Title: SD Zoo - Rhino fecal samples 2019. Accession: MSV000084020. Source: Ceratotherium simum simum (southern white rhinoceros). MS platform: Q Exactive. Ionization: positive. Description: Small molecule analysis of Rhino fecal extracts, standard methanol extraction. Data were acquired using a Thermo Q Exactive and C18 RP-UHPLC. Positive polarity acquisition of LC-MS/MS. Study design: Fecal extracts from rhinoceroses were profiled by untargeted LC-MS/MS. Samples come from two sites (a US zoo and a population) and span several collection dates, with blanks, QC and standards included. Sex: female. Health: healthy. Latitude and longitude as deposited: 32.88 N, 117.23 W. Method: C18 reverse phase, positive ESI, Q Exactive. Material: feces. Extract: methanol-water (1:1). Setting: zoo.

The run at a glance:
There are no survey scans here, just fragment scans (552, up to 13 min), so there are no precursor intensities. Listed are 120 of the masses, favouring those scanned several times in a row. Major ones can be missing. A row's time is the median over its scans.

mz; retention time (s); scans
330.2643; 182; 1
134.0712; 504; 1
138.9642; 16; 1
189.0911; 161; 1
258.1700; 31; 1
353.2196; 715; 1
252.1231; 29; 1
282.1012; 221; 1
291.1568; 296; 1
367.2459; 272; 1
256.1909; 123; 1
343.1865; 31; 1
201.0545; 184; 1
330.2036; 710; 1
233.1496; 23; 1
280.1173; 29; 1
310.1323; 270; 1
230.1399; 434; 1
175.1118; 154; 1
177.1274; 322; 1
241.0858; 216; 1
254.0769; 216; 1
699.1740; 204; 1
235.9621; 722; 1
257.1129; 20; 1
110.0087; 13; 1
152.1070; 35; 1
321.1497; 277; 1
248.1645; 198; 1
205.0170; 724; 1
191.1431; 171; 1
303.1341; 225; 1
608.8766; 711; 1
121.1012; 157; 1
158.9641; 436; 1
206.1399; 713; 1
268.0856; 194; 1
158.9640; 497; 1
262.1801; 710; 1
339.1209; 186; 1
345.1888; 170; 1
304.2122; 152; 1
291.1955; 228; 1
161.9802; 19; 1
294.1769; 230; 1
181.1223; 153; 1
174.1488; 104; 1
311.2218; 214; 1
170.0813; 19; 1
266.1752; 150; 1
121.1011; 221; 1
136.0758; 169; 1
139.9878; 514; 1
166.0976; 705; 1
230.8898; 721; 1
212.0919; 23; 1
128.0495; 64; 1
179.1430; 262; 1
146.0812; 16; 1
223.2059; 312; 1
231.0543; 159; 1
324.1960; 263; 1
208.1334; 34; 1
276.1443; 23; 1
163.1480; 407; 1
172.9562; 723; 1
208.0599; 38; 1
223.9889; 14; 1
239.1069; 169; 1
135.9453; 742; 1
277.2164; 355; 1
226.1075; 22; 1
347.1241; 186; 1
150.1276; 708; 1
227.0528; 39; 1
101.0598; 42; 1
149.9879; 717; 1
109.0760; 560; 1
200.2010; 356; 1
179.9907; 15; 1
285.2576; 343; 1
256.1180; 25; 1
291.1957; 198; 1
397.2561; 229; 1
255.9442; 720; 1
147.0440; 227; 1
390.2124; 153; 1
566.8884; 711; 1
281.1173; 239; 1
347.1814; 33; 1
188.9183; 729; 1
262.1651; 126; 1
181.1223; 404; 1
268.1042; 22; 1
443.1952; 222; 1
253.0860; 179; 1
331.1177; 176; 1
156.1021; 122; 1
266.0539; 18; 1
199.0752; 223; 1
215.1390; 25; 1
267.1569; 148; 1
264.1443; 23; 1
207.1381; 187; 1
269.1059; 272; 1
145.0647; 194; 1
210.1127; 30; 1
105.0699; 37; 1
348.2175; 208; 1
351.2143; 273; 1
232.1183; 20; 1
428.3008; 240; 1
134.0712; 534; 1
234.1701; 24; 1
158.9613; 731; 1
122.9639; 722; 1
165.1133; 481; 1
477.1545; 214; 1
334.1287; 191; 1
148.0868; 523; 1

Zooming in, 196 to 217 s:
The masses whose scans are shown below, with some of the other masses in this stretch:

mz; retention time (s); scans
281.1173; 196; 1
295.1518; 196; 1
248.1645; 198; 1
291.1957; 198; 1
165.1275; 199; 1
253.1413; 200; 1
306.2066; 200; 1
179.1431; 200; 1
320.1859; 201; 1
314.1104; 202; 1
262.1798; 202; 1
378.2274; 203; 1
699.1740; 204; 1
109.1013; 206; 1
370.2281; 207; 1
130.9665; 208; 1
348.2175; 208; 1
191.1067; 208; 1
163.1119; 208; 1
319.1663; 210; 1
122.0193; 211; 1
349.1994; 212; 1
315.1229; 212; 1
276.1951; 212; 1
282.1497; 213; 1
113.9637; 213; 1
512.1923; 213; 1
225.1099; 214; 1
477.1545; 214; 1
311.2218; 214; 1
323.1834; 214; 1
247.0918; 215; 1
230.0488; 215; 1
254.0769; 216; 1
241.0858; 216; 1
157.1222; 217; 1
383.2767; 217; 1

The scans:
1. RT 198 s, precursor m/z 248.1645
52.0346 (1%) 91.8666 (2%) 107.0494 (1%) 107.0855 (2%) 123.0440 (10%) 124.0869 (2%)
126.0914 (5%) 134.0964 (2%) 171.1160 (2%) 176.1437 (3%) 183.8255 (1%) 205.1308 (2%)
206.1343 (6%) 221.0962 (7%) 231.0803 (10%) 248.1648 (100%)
Ion formula C15H22NO2+; adduct and structure open. This scan alone may not settle the call.

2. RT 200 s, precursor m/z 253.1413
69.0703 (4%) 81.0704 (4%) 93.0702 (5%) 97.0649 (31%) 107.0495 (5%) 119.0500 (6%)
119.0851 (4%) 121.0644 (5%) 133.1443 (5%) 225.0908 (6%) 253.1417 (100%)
Fragments with one fitting formula: 97.0649 C6H9O+, 81.0704 C6H9+, 69.0703 C5H9+.

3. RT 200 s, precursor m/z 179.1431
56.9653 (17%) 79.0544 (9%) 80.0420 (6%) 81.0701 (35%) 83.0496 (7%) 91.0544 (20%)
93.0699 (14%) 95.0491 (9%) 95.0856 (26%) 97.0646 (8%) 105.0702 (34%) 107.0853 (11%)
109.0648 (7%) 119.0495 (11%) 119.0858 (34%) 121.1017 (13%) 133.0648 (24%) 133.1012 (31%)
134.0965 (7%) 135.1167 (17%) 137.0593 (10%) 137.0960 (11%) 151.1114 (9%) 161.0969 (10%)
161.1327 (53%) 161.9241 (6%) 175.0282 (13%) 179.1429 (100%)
C12H19O+; most likely C12H18O as [M+H]+. No structure assigned.
Fragment ions:
- 79.0544 C6H7+
- 81.0701 C6H9+ loss of C6H10O
- 83.0496 C5H7O+ loss of C7H12
- 91.0544 C7H7+ loss of C5H12O
- 93.0699 C7H9+ loss of C5H10O
- 95.0491 C6H7O+ loss of C6H12
- 95.0856 C7H11+ loss of C5H8O
- 97.0646 C6H9O+ loss of C6H10
- 105.0702 C8H9+ loss of C4H10O
- 107.0853 C8H11+ loss of C4H8O
- 109.0648 C7H9O+ loss of C5H10
- 119.0858 C9H11+ loss of C3H8O
- 121.1017 C9H13+ loss of C3H6O
- 133.1012 C10H13+ loss of C2H6O
- 135.1167 C10H15+ loss of C2H4O
- 137.0960 C9H13O+ loss of C3H6
- 151.1114 C10H15O+ loss of C2H4
- 161.1327 C12H17+ loss of H2O
- 179.1429 C12H19O+ (precursor)

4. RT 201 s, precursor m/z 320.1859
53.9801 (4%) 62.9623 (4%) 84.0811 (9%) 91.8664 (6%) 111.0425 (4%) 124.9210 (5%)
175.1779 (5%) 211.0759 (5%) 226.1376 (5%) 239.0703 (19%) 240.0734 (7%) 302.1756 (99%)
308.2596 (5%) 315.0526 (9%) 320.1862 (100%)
C18H26NO4+; most likely C18H25NO4 as [M+H]+. No structure assigned.
Fragment ions:
- 84.0811 C5H10N+
- 302.1756 C18H24NO3+ loss of H2O
- 320.1862 C18H26NO4+ (precursor)

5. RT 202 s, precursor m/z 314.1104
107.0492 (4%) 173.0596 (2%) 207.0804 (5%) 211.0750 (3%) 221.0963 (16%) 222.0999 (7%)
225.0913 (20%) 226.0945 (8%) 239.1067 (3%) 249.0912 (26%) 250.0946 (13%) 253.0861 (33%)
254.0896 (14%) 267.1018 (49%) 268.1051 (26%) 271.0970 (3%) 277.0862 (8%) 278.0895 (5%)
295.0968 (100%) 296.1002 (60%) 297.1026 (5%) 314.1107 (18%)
Ion formula probably C18H17O5+. The selected precursor is its M+1 isotope peak.

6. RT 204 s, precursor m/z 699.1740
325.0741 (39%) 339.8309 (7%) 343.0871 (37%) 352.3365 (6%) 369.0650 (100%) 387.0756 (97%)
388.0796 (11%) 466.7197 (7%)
Ranked ion formulas (unconfirmed): C28H36NaO19+, score 0.72. If right, neutral C28H36O19, [M+Na]+. Under C28H36NaO19+: assigned product ions: 387.0756 C10H20NaO14+, 369.0650 C10H18NaO13+, 343.0871 C11H19O12+, 325.0741 C9H18NaO11+.

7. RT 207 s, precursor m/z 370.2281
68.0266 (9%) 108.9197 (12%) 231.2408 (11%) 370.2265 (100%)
Ion formula probably C18H34NaO6+. The selected precursor is its M+1 isotope peak.

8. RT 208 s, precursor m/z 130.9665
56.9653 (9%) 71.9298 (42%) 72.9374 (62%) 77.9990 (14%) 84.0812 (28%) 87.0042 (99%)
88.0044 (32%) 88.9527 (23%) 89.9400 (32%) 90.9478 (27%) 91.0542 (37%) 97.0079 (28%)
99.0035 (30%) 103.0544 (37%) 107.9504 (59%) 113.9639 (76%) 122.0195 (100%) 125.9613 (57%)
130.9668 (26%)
Probably not a sample metabolite as such: iron adduct ion, FeC2H5NO2+.

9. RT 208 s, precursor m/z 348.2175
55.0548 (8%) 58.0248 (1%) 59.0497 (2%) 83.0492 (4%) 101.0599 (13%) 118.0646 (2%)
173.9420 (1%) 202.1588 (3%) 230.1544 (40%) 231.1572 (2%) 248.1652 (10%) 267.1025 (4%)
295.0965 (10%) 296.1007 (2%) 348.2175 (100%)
Ion formula probably C20H30NO4+.
Fragment ions:
- 55.0548 C4H7+
- 59.0497 C3H7O+
- 83.0492 C5H7O+
- 101.0599 C5H9O2+
- 118.0646 C8H8N+
- 202.1588 C14H20N+
- 230.1544 C15H20NO+
- 248.1652 C15H22NO2+
- 348.2175 C20H30NO4+ (precursor)
Candidates for C20H30NO4 [M]+, with the chance of each:
- O=C(O)CCCCCCCC=Cc1cccc[n+]1CCCCC(=O)O (in silico) 0.13
- O=C(O)CCCCCCCC=Cc1ccc[n+](CCCCC(=O)O)c1 (in silico) 0.04
- not listed 0.83

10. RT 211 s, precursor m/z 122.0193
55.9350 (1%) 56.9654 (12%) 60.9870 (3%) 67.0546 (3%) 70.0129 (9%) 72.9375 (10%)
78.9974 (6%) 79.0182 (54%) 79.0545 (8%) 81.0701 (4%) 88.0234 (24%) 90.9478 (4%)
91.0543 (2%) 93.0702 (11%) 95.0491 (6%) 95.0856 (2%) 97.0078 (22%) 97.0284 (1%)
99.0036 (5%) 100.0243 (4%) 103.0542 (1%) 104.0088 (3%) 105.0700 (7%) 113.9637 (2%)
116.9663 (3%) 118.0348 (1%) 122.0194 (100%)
No annotation.

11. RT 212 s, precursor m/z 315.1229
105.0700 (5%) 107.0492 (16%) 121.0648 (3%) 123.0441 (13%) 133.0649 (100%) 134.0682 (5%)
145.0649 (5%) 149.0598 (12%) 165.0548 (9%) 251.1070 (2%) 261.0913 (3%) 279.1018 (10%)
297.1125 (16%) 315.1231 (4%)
C18H19O5+; most likely C18H18O5 as [M+H]+. No structure assigned.
Fragment ions:
- 105.0700 C8H9+
- 107.0492 C7H7O+
- 123.0441 C7H7O2+
- 133.0649 C9H9O+
- 145.0649 C10H9O+
- 149.0598 C9H9O2+
- 165.0548 C9H9O3+
- 279.1018 C18H15O3+ loss of 2 H2O
- 297.1125 C18H17O4+ loss of H2O
- 315.1231 C18H19O5+ (precursor)
Candidates for C18H18O5 [M+H]+, with the chance of each:
- 5-Hydroxyenterolactone, O=C1OCC(Cc2cccc(O)c2)C1Cc1cc(O)cc(O)c1 0.26
- 4'-Hydroxyenterolactone, O=C1OCC(Cc2ccc(O)c(O)c2)C1Cc1cccc(O)c1 0.10
- 4-Hydroxyenterolactone, O=C1OCC(Cc2cccc(O)c2)C1Cc1ccc(O)c(O)c1 0.08
- 6'-Hydroxyenterolactone, O=C1OCC(Cc2cc(O)ccc2O)C1Cc1cccc(O)c1 0.04
- 6-Hydroxyenterolactone, O=C1OCC(Cc2cccc(O)c2)C1Cc1cc(O)ccc1O 0.04
- not listed 0.48

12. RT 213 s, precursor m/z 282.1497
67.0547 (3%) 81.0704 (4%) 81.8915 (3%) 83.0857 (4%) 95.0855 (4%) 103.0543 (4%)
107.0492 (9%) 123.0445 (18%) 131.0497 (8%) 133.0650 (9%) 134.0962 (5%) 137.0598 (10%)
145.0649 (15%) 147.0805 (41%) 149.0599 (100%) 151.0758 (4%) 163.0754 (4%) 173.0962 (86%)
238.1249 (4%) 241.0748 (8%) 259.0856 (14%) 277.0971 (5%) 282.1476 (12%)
Fragments with one fitting formula: 137.0598 C8H9O2+, 134.0962 C9H12N+, 123.0445 C7H7O2+, 107.0492 C7H7O+. Ranked ion formulas (unconfirmed): C18H20NO2+, score 0.40.

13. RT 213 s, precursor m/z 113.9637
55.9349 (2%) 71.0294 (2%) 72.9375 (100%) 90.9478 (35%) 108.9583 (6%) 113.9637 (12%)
Probably not a sample metabolite as such: iron adduct ion, FeC2H4NO+.

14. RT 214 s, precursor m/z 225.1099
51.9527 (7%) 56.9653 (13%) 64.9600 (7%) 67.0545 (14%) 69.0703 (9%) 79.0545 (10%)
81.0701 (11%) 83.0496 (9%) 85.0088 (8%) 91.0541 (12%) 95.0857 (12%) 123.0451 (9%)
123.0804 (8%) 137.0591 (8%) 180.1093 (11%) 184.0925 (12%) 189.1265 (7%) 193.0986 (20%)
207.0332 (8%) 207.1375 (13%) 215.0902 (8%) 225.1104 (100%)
Ion formula probably C10H18NaO4+. This scan alone may not settle the call.

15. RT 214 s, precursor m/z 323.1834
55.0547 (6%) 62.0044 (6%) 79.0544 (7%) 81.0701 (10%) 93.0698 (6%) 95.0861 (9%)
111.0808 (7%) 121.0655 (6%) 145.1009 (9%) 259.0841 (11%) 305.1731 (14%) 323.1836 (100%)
Ion formula probably C16H28NaO5+. This scan alone may not settle the call.
Fragment ions:
- 55.0547 C4H7+
- 79.0544 C6H7+
- 81.0701 C6H9+
- 93.0698 C7H9+
- 95.0861 C7H11+
- 111.0808 C7H11O+
- 121.0655 C8H9O+
- 145.1009 C11H13+
- 305.1731 C16H26NaO4+ loss of H2O
- 323.1836 C16H28NaO5+ (precursor)

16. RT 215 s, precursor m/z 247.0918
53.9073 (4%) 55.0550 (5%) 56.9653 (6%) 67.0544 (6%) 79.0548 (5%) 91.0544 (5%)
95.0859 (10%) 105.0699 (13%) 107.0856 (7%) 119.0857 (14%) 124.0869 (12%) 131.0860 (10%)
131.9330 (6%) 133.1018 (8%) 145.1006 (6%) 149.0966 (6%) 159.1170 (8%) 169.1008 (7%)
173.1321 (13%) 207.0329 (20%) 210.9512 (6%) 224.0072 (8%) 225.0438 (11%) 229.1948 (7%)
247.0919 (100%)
Fragments with one fitting formula: 159.1170 C12H15+, 133.1018 C10H13+, 131.0860 C10H11+, 124.0869 C6H10N3+, 119.0857 C9H11+, 107.0856 C8H11+, 105.0699 C8H9+, 95.0859 C7H11+, 91.0544 C7H7+, 79.0548 C6H7+, 67.0544 C5H7+.

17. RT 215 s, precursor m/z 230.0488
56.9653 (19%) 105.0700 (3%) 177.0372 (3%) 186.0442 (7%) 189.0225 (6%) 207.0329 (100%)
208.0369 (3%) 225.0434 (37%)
Reads as siloxane background ion.

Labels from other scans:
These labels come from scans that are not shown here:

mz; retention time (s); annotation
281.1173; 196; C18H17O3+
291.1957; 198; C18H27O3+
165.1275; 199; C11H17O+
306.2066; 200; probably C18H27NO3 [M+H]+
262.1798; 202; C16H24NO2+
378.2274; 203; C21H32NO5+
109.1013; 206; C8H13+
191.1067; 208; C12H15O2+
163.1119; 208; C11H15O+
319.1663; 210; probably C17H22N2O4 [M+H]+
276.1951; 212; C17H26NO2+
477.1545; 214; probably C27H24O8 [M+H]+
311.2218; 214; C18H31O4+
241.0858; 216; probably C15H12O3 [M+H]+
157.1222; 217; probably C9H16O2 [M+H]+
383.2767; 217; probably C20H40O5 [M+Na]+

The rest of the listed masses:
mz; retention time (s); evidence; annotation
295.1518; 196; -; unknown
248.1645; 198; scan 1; probably C15H22NO2+
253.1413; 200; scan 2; unknown
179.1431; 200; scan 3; probably C12H18O [M+H]+
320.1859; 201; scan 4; probably C18H25NO4 [M+H]+
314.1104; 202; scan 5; perhaps an isotope peak of C18H17O5+
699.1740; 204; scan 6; unknown
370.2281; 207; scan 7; perhaps an isotope peak of C18H34NaO6+
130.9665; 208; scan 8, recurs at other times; probably an iron adduct ion (perhaps background, or a peak's tail)
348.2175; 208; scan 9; tentatively C20H30NO4+
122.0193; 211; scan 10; unknown
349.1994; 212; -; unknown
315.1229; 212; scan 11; probably C18H18O5 [M+H]+
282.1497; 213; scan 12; unknown
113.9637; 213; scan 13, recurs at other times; probably an iron adduct ion (perhaps background, or a peak's tail)
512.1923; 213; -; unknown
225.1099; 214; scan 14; tentatively C10H18NaO4+
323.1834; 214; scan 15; tentatively C16H28NaO5+
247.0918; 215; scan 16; unknown
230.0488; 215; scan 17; probably a siloxane background ion
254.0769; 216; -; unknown